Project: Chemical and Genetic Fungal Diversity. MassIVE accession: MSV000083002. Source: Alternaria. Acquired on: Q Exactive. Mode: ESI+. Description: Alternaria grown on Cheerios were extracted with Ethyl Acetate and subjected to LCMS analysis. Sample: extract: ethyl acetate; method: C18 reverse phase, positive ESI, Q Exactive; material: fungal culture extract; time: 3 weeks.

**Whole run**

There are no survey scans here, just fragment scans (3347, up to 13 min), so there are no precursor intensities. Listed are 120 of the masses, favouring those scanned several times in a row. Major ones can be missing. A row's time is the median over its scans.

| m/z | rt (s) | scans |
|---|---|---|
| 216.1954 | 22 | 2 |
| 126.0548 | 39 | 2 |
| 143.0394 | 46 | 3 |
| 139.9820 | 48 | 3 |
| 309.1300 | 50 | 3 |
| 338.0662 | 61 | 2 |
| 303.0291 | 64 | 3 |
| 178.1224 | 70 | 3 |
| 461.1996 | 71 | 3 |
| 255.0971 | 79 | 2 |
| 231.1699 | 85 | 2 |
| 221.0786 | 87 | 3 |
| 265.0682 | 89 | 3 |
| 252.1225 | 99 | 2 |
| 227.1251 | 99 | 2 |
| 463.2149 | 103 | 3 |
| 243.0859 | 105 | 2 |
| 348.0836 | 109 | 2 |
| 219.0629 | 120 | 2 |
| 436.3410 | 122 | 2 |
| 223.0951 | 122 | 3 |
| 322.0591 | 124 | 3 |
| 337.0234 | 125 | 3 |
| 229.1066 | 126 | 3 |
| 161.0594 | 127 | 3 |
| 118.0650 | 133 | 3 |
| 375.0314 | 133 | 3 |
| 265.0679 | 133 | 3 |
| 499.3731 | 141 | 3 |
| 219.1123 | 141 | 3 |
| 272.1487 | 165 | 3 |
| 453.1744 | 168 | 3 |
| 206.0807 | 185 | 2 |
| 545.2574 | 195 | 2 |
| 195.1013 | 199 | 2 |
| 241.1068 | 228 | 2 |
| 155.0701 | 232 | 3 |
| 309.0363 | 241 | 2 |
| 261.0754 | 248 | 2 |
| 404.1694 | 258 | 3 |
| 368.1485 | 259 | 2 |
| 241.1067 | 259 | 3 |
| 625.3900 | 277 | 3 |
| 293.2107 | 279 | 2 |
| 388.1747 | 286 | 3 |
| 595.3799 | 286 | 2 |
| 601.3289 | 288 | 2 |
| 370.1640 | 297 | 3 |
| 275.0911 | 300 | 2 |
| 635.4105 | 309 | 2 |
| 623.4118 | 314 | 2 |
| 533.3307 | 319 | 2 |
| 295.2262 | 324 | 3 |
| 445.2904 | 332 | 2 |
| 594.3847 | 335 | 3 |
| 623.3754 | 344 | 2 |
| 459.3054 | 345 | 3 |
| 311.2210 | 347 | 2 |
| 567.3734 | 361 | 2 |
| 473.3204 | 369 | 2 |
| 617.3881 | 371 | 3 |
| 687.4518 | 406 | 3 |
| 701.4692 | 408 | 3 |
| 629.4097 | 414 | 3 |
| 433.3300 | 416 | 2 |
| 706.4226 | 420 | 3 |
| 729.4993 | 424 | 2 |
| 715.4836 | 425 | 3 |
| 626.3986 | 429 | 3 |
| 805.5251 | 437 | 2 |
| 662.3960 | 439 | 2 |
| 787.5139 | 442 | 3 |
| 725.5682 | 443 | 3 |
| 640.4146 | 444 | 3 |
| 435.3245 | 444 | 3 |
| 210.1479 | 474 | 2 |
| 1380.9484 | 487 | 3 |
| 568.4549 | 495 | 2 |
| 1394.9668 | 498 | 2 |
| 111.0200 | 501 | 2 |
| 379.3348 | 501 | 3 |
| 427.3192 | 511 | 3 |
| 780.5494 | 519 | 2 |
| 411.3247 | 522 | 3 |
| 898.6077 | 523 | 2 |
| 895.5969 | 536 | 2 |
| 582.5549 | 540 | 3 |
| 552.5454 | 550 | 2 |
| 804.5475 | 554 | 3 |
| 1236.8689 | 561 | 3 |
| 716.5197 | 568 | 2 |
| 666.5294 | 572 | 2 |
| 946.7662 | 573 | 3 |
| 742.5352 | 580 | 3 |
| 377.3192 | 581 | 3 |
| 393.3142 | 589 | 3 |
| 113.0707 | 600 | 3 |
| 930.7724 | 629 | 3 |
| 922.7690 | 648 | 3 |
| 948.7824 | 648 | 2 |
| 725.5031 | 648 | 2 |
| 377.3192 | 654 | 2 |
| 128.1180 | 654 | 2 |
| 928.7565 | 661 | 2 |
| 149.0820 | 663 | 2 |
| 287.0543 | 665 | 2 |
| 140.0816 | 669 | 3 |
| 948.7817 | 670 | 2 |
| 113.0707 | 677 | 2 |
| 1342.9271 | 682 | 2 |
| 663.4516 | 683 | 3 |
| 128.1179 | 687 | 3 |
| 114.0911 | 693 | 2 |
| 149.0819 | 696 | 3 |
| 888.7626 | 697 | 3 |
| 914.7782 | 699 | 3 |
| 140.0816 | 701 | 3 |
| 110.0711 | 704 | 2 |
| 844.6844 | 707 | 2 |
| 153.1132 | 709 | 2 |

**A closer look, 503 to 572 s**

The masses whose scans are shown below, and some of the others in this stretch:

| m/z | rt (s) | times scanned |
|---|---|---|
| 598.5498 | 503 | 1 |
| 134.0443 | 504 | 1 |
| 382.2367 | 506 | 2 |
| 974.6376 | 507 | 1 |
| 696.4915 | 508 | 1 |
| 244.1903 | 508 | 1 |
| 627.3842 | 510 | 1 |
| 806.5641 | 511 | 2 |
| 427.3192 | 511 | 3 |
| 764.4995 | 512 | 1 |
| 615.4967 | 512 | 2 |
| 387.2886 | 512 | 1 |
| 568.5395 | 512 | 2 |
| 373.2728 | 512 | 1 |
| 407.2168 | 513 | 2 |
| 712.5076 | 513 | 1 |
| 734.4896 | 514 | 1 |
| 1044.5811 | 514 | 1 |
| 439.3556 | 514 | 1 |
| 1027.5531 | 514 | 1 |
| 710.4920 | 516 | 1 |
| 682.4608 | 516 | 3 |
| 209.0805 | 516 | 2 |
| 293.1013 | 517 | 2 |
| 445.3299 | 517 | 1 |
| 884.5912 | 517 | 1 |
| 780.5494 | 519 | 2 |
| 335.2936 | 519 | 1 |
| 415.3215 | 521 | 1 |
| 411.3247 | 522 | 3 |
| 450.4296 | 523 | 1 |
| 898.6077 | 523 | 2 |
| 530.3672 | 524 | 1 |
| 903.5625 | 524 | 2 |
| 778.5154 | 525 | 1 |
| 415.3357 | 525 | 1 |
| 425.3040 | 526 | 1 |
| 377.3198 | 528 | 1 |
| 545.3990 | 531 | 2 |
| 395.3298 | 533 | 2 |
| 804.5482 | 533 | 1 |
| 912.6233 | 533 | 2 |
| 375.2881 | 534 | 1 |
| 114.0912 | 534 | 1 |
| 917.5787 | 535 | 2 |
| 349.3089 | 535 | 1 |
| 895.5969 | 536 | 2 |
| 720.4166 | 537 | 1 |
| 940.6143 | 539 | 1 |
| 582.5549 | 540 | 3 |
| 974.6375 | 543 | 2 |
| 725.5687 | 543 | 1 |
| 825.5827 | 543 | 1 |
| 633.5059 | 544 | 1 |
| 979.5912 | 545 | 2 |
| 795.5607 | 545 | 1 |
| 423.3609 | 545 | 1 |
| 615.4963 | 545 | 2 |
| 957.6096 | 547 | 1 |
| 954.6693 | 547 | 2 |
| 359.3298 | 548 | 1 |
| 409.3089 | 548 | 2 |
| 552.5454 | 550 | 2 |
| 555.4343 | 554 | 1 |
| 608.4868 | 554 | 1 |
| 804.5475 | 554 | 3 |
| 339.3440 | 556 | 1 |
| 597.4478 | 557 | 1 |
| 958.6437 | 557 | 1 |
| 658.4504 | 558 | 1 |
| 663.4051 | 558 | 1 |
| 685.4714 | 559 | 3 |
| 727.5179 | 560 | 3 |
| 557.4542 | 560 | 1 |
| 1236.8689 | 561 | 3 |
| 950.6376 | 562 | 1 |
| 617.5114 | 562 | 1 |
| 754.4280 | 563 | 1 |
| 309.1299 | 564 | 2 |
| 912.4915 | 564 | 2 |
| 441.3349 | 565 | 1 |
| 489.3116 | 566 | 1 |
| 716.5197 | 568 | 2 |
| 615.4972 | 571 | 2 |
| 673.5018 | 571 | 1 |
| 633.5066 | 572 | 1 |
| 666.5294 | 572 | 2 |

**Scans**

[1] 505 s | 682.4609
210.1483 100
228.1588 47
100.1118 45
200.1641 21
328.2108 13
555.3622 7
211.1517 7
[M+H]+ of Enniatin A (C36H63N3O9); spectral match. CCC(C)C1C(=O)OC(C(C)C)C(=O)N(C)C(C(C)CC)C(=O)OC(C(C)C)C(=O)N(C)C(C(C)CC)C(=O)OC(C(C)C)C(=O)N1C A positional isomer or stereoisomer could give the same spectrum.
Peak formulas, by exact mass: m/z 100.1118 C6H14N+; m/z 200.1641 C11H22NO2+; m/z 210.1483 C12H20NO2+; m/z 228.1588 C12H22NO3+; m/z 328.2108 C17H30NO5+; m/z 555.3622 C29H51N2O8+

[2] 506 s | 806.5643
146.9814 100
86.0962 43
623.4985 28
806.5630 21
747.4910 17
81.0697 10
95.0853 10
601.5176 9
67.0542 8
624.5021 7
Ion C44H82NNaO8P+, likely [M+Na]+ of C44H82NO8P; structure open. Likely class: Glycerophospholipids.
Peak formulas, by exact mass: m/z 67.0542 C5H7+; m/z 81.0697 C6H9+; m/z 86.0962 C5H12N+; m/z 95.0853 C7H11+; m/z 146.9814 C2H5NaO4P+; m/z 747.4910 C41H73NaO8P+ (C3H9N lost); m/z 806.5630 C44H82NNaO8P+ (precursor)

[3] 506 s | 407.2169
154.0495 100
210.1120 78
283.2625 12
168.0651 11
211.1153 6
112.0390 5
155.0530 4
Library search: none. Ranked ion formulas (unconfirmed): C21H31N2O6+ 0.42. Low-mass fragments fit 168.0651 C8H10NO3+, 154.0495 C7H8NO3+.

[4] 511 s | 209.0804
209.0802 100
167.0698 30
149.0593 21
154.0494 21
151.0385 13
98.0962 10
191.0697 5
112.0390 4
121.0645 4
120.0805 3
Composition C11H13O4+; not identified further.
Peak formulas, by exact mass: m/z 121.0645 C8H9O+ (C3H4O3 lost); m/z 149.0593 C9H9O2+ (C2H4O2 lost); m/z 151.0385 C8H7O3+ (C3H6O lost); m/z 167.0698 C9H11O3+ (C2H2O lost); m/z 191.0697 C11H11O3+ (H2O lost); m/z 209.0802 C11H13O4+ (precursor)

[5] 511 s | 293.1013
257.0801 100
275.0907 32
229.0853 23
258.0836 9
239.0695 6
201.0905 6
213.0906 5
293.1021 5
Tentative: Altenuene (C15H16O6, [M+H]+), COc1cc(O)c2c(c1)C1=CC(O)C(O)CC1(C)OC2=O, or a close isomer.
Peak formulas, by exact mass: m/z 201.0905 C13H13O2+ (C2H4O4 lost); m/z 213.0906 C14H13O2+ (CH4O4 lost); m/z 229.0853 C14H13O3+ (CH2O2 + H2O lost); m/z 239.0695 C15H11O3+ (3 H2O lost); m/z 257.0801 C15H13O4+ (2 H2O lost); m/z 275.0907 C15H15O5+ (H2O lost); m/z 293.1021 C15H17O6+ (precursor)

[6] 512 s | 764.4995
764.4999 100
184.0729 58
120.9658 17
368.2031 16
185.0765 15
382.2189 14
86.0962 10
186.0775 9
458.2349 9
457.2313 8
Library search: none. No formula scored well. Low-mass fragments fit 86.0962 C5H12N+.

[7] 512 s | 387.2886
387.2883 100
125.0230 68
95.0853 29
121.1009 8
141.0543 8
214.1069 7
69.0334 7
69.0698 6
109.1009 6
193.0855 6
Ion formula probably C25H39O3+.
Peak formulas, by exact mass: m/z 69.0334 C4H5O+; m/z 69.0698 C5H9+; m/z 95.0853 C7H11+; m/z 109.1009 C8H13+; m/z 121.1009 C9H13+; m/z 125.0230 C6H5O3+; m/z 141.0543 C7H9O3+; m/z 193.0855 C11H13O3+; m/z 387.2883 C25H39O3+ (precursor)
Possible structures for C25H38O3 [M+H]+ (probability): Luffariellolide, CC(=CCCC1=CC(=O)OC1O)CCC=C(C)CCC1=C(C)CCCC1(C)C 0.38; none of these 0.62

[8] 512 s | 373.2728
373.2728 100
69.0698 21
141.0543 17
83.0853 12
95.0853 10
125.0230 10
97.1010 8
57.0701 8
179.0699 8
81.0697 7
Composition C24H37O3+; not identified further.
Peak formulas, by exact mass: m/z 57.0701 C4H9+; m/z 69.0698 C5H9+; m/z 81.0697 C6H9+; m/z 83.0853 C6H11+; m/z 95.0853 C7H11+; m/z 97.1010 C7H13+; m/z 125.0230 C6H5O3+; m/z 141.0543 C7H9O3+; m/z 179.0699 C10H11O3+; m/z 373.2728 C24H37O3+ (precursor)

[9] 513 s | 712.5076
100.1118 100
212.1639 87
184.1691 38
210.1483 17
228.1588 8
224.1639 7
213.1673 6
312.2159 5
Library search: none. Ranked ion formulas (unconfirmed): C38H70N3O9+ 0.10. Low-mass fragments fit 100.1118 C6H14N+.

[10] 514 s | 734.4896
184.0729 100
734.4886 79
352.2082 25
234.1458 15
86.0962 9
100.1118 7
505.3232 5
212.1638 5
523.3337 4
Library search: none. No formula scored well. Low-mass fragments fit 100.1118 C6H14N+, 86.0962 C5H12N+.

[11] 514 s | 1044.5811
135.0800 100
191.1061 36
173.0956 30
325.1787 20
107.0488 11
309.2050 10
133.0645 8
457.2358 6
Ion C63H82NO12+, likely [M+NH4]+ of C63H78O12; structure open.
Peak formulas, by exact mass: m/z 107.0488 C7H7O+; m/z 133.0645 C9H9O+; m/z 135.0800 C9H11O+; m/z 173.0956 C12H13O+; m/z 191.1061 C12H15O2+; m/z 309.2050 C18H29O4+; m/z 325.1787 C21H25O3+; m/z 457.2358 C30H33O4+

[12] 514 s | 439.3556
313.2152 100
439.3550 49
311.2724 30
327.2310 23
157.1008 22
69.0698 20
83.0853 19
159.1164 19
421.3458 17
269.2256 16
Composition C30H47O2+; not identified further.
Peak formulas, by exact mass: m/z 69.0698 C5H9+; m/z 83.0853 C6H11+; m/z 157.1008 C12H13+; m/z 159.1164 C12H15+; m/z 269.2256 C20H29+; m/z 311.2724 C23H35+; m/z 313.2152 C21H29O2+; m/z 327.2310 C22H31O2+; m/z 421.3458 C30H45O+ (H2O lost); m/z 439.3550 C30H47O2+ (precursor)

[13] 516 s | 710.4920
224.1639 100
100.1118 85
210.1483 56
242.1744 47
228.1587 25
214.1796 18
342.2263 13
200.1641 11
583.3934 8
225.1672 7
Ion C38H68N3O9+, likely [M+H]+ of C38H67N3O9; structure open. Likely class: Peptidomimetics.
Peak formulas, by exact mass: m/z 100.1118 C6H14N+; m/z 200.1641 C11H22NO2+; m/z 210.1483 C12H20NO2+; m/z 214.1796 C12H24NO2+; m/z 224.1639 C13H22NO2+; m/z 228.1587 C12H22NO3+; m/z 242.1744 C13H24NO3+; m/z 342.2263 C18H32NO5+; m/z 583.3934 C31H55N2O8+

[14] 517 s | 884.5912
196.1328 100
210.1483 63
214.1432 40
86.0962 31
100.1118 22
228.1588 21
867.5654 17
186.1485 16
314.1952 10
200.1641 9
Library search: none. No formula scored well. Losses from the precursor: NH3 to 867.5654. Low-mass fragments fit 100.1118 C6H14N+, 86.0962 C5H12N+.

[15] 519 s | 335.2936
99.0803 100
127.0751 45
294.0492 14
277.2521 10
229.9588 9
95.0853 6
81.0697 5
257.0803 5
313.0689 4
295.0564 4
Ion C22H39O2+, likely [M+H]+ of C22H38O2; structure open.
Peak formulas, by exact mass: m/z 81.0697 C6H9+; m/z 95.0853 C7H11+; m/z 99.0803 C6H11O+; m/z 127.0751 C7H11O2+; m/z 277.2521 C19H33O+ (C3H6O lost)

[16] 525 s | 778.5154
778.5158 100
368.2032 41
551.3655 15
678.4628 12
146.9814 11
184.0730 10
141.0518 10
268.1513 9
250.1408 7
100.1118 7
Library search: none. No formula scored well. Low-mass fragments fit 100.1118 C6H14N+.

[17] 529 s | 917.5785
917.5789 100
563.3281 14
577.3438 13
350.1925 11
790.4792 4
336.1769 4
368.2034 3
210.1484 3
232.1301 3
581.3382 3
Tentatively CC(C)CC1C(=O)OC(C(C)C)C(=O)N(C)C(CC(C)C)C(=O)OC(C(C)C)C(=O)N(C)C(C(C)C)C(=O)OC(C(C)C)C(=O)N(C)C(CC(C)C)C(=O)OC(C(C)C)C(=O)N1C or a related isomer (C47H82N4O12, [M+Na]+). Likely class: Peptidomimetics.
Peak formulas, by exact mass: m/z 210.1484 C12H20NO2+; m/z 232.1301 C12H19NNaO2+; m/z 790.4792 C40H69N3NaO11+; m/z 917.5789 C47H82N4NaO12+ (precursor)
Possible structures for C47H82N4O12 [M+Na]+ (probability): CC(C)CC1C(=O)OC(C(C)C)C(=O)N(C)C(CC(C)C)C(=O)OC(C(C)C)C(=O)N(C)C(C(C)C)C(=O)OC(C(C)C)C(=O)N(C)C(CC(C)C)C(=O)OC(C(C)C)C(=O)N1C 0.15; none of these 0.85

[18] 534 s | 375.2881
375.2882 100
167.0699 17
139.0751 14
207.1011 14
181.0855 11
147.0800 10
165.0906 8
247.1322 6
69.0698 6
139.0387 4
Ion formula probably C24H39O3+.
Peak formulas, by exact mass: m/z 69.0698 C5H9+; m/z 139.0387 C7H7O3+; m/z 139.0751 C8H11O2+; m/z 147.0800 C10H11O+; m/z 165.0906 C10H13O2+; m/z 167.0699 C9H11O3+; m/z 181.0855 C10H13O3+; m/z 207.1011 C12H15O3+; m/z 247.1322 C15H19O3+; m/z 375.2882 C24H39O3+ (precursor)
Possible structures for C24H38O3 [M+H]+ (probability): CCCCCCC=CCCCCCCCCCC1=CC(=O)C=C(OC)C1=O 0.14; none of these 0.86

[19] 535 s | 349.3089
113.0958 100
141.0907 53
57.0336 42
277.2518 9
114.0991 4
Ion formula probably C23H41O2+.
Peak formulas, by exact mass: m/z 57.0336 C3H5O+; m/z 113.0958 C7H13O+; m/z 141.0907 C8H13O2+; m/z 277.2518 C19H33O+ (C4H8O lost)

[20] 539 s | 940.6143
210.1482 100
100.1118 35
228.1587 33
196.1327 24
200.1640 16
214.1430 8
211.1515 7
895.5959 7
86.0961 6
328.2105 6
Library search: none. No formula scored well. Low-mass fragments fit 100.1118 C6H14N+, 86.0961 C5H12N+.

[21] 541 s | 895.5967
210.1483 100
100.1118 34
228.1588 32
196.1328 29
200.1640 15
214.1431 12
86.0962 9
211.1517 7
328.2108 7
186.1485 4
This mass peaks at the same time as that of scan 17, and together they fit one molecule, C47H82N4O12, as [M+Na]+ there and [M+H]+ here. That would make the ion C47H83N4O12+.
Peak formulas, by exact mass: m/z 86.0962 C5H12N+; m/z 100.1118 C6H14N+; m/z 186.1485 C10H20NO2+; m/z 196.1328 C11H18NO2+; m/z 200.1640 C11H22NO2+; m/z 210.1483 C12H20NO2+; m/z 214.1431 C11H20NO3+; m/z 228.1588 C12H22NO3+; m/z 328.2108 C17H30NO5+

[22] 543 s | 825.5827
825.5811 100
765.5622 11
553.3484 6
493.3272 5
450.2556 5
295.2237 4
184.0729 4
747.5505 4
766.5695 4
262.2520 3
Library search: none. No formula scored well. Losses from the precursor: C2H4O2 to 765.5622.

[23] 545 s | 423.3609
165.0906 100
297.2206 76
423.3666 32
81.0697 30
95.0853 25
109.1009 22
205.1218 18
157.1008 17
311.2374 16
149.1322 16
Ion formula probably C30H47O+.
Peak formulas, by exact mass: m/z 81.0697 C6H9+; m/z 95.0853 C7H11+; m/z 109.1009 C8H13+; m/z 149.1322 C11H17+; m/z 157.1008 C12H13+; m/z 297.2206 C21H29O+; m/z 311.2374 C22H31O+

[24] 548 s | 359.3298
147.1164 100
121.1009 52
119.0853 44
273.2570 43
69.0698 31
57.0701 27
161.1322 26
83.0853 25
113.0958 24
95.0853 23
Ion formula probably C25H43O+.
Peak formulas, by exact mass: m/z 57.0701 C4H9+; m/z 69.0698 C5H9+; m/z 83.0853 C6H11+; m/z 95.0853 C7H11+; m/z 113.0958 C7H13O+; m/z 119.0853 C9H11+; m/z 121.1009 C9H13+; m/z 147.1164 C11H15+; m/z 161.1322 C12H17+; m/z 273.2570 C20H33+ (C5H10O lost)

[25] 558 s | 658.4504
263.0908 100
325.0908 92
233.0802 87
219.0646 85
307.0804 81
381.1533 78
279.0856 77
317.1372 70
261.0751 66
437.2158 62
Ion formula probably C35H64NO10+.
Peak formulas, by exact mass: m/z 219.0646 C12H11O4+; m/z 233.0802 C13H13O4+; m/z 261.0751 C14H13O5+; m/z 263.0908 C14H15O5+; m/z 279.0856 C14H15O6+; m/z 307.0804 C15H15O7+; m/z 317.1372 C18H21O5+; m/z 325.0908 C15H17O8+

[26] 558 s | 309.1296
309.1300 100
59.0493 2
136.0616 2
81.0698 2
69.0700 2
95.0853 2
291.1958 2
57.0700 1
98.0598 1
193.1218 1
Ion formula probably C14H22NaO6+.
Peak formulas, by exact mass: m/z 57.0700 C4H9+; m/z 59.0493 C3H7O+; m/z 69.0700 C5H9+; m/z 81.0698 C6H9+; m/z 95.0853 C7H11+; m/z 193.1218 C12H17O2+; m/z 309.1300 C14H22NaO6+ (precursor)

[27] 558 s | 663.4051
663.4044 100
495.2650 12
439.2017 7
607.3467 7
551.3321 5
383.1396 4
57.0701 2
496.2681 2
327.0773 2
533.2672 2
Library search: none. No formula scored well. Low-mass fragments fit 57.0701 C4H9+.

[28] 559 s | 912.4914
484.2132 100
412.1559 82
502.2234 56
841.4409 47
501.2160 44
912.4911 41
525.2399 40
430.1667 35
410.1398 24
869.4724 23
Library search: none. No formula scored well.

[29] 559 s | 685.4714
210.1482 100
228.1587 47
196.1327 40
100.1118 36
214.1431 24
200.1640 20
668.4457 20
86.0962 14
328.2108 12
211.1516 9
Ion C35H65N4O9+, likely [M+NH4]+ of C35H61N3O9; structure open.
Peak formulas, by exact mass: m/z 86.0962 C5H12N+; m/z 100.1118 C6H14N+; m/z 196.1327 C11H18NO2+; m/z 200.1640 C11H22NO2+; m/z 210.1482 C12H20NO2+; m/z 214.1431 C11H20NO3+; m/z 228.1587 C12H22NO3+; m/z 328.2108 C17H30NO5+; m/z 668.4457 C35H62N3O9+ (NH3 lost)
Possible structures for C35H61N3O9 [M+NH4]+ (probability): Enniatin A1, CCC(C)C1C(=O)OC(C(C)C)C(=O)N(C)C(C(C)CC)C(=O)OC(C(C)C)C(=O)N(C)C(C(C)C)C(=O)OC(C(C)C)C(=O)N1C 0.10; CCC(C)C1C(=O)OC(C(C)C)C(=O)N(C)C(CC(C)C)C(=O)OC(C(C)C)C(=O)N(C)C(C(C)C)C(=O)OC(C(C)C)C(=O)N1C 0.03; none of these 0.87

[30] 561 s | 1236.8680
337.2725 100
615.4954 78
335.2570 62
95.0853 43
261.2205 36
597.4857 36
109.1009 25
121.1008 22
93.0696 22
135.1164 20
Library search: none. No formula scored well. Low-mass fragments fit 135.1164 C10H15+, 121.1008 C9H13+, 109.1009 C8H13+, 95.0853 C7H11+, 93.0696 C7H9+.

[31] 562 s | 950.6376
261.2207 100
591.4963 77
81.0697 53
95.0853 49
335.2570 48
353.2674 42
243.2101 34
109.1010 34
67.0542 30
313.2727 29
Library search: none. No formula scored well. Low-mass fragments fit 109.1010 C8H13+, 95.0853 C7H11+, 81.0697 C6H9+, 67.0542 C5H7+.

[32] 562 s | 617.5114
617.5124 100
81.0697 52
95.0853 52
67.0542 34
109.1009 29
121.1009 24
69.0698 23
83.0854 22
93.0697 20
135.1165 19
Ion formula probably C39H69O5+.
Peak formulas, by exact mass: m/z 67.0542 C5H7+; m/z 69.0698 C5H9+; m/z 81.0697 C6H9+; m/z 83.0854 C6H11+; m/z 93.0697 C7H9+; m/z 95.0853 C7H11+; m/z 109.1009 C8H13+; m/z 121.1009 C9H13+; m/z 135.1165 C10H15+; m/z 617.5124 C39H69O5+ (precursor)

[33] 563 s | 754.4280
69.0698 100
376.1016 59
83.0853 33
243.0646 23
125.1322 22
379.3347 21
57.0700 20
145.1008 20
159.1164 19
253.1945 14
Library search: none. Ranked ion formulas (unconfirmed): C39H65NO11P+ 0.21. Low-mass fragments fit 159.1164 C12H15+, 145.1008 C11H13+, 125.1322 C9H17+, 83.0853 C6H11+, 69.0698 C5H9+, 57.0700 C4H9+.

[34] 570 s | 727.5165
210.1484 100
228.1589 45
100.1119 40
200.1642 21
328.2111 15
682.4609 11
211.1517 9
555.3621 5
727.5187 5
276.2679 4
Ion formula probably C38H71N4O9+.
Peak formulas, by exact mass: m/z 100.1119 C6H14N+; m/z 200.1642 C11H22NO2+; m/z 210.1484 C12H20NO2+; m/z 228.1589 C12H22NO3+; m/z 276.2679 C19H34N+; m/z 328.2111 C17H30NO5+; m/z 555.3621 C29H51N2O8+; m/z 682.4609 C36H64N3O9+ (C2H7N lost); m/z 727.5187 C38H71N4O9+ (precursor)

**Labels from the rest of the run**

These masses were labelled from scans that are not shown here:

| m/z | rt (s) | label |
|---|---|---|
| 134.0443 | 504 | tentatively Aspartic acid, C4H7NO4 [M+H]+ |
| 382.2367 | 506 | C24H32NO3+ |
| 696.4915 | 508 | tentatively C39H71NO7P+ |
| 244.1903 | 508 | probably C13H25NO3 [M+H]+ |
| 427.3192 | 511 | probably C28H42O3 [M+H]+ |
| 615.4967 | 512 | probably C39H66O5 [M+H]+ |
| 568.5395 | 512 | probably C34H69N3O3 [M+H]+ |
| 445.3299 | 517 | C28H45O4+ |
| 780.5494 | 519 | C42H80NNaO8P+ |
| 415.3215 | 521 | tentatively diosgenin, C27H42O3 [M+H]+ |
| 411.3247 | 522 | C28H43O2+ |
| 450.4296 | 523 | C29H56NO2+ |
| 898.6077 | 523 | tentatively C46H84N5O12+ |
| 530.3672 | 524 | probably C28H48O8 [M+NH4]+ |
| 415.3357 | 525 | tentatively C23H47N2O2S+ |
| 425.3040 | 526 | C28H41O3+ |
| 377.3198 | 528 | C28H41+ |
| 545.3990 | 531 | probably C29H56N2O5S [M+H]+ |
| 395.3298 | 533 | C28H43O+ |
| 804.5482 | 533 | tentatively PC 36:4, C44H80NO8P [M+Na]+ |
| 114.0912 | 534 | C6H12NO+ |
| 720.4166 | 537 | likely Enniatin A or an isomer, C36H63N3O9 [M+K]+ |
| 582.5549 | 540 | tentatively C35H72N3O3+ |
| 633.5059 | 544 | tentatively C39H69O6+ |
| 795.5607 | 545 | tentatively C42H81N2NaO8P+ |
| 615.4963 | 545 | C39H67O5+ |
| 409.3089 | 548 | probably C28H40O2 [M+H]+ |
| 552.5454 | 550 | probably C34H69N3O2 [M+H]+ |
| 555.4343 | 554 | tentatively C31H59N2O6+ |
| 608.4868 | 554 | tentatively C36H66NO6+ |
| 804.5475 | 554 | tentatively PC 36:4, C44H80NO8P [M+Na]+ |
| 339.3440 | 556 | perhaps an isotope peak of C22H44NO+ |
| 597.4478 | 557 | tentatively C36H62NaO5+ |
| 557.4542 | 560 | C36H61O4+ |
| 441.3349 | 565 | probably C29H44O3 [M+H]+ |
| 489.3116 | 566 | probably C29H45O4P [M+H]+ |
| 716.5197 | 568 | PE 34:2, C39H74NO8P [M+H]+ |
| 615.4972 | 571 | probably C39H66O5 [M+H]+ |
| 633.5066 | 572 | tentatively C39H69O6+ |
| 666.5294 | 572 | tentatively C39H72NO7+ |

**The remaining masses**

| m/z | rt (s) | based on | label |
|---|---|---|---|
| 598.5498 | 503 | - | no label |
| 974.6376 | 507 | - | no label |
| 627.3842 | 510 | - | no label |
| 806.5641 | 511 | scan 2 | probably C44H82NO8P [M+Na]+ |
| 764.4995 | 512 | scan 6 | no label |
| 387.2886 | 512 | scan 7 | tentatively C25H39O3+ |
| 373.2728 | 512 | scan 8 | C24H37O3+ |
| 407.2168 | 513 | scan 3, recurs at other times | no label (perhaps background, or a peak's tail) |
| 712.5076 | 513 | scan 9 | no label |
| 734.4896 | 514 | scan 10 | no label |
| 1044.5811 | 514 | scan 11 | probably C63H78O12 [M+NH4]+ |
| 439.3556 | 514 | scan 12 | C30H47O2+ |
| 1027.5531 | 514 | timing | probably [M+H]+ of the molecule that gives 1044.5811 (C63H78O12) |
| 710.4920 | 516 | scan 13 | probably C38H67N3O9 [M+H]+ |
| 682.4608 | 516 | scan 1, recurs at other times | putatively Enniatin A or an isomer, C36H63N3O9 [M+H]+ (perhaps background, or a peak's tail) |
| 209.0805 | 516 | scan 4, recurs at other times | C11H13O4+ (perhaps background, or a peak's tail) |
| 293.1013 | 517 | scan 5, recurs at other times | tentatively Altenuene or an isomer, C15H16O6 [M+H]+ (perhaps background, or a peak's tail) |
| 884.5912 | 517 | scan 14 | no label |
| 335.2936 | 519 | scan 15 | probably C22H38O2 [M+H]+ |
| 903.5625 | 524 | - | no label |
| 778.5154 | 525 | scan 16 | no label |
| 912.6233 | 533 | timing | probably [M+NH4]+ of the molecule that gives 917.5787 (C47H82N4O12) |
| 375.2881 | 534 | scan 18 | tentatively C24H39O3+ |
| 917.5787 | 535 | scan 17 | tentatively CC(C)CC1C(=O)OC(C(C)C)C(=O)N(C)C(CC(C)C)C(=O)OC(C(C)C)C(=O)N(C)C(C(C)C)C(=O)OC(C(C)C)C(=O)N(C)C(CC(C)C)C(=O)OC(C(C)C)C(=O)N1C or an isomer, C47H82N4O12 [M+Na]+ |
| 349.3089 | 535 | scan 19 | tentatively C23H41O2+ |
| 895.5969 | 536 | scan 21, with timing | probably [M+H]+ of the molecule that gives 917.5787 (C47H82N4O12) |
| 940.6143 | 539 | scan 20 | no label |
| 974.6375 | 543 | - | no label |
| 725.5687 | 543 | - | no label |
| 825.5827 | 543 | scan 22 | no label |
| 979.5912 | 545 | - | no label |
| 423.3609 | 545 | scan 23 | tentatively C30H47O+ |
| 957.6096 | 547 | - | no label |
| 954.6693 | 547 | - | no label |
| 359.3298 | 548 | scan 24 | tentatively C25H43O+ |
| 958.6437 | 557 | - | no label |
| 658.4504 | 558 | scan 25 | tentatively C35H64NO10+ |
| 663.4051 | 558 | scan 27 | no label |
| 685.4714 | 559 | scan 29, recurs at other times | probably C35H61N3O9 [M+NH4]+ (perhaps background, or a peak's tail) |
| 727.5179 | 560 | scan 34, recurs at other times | tentatively C38H71N4O9+ (perhaps background, or a peak's tail) |
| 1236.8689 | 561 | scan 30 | no label |
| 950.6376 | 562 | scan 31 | no label |
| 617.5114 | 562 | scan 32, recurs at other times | tentatively C39H69O5+ (perhaps background, or a peak's tail) |
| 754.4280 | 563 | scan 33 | no label |
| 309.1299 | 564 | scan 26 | tentatively C14H22NaO6+ |
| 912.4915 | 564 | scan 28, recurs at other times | no label (perhaps background, or a peak's tail) |
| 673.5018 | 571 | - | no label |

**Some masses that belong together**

- At 514 s, 2 masses probably come from one molecule, C63H78O12: 1044.5811 [M+NH4]+ and 1027.5531 [M+H]+.
- At 535 s, 3 masses probably come from one molecule, tentatively CC(C)CC1C(=O)OC(C(C)C)C(=O)N(C)C(CC(C)C)C(=O)OC(C(C)C)C(=O)N(C)C(C(C)C)C(=O)OC(C(C)C)C(=O)N(C)C(CC(C)C)C(=O)OC(C(C)C)C(=O)N1C or an isomer (C47H82N4O12): 917.5787 [M+Na]+, 895.5969 [M+H]+ and 912.6233 [M+NH4]+.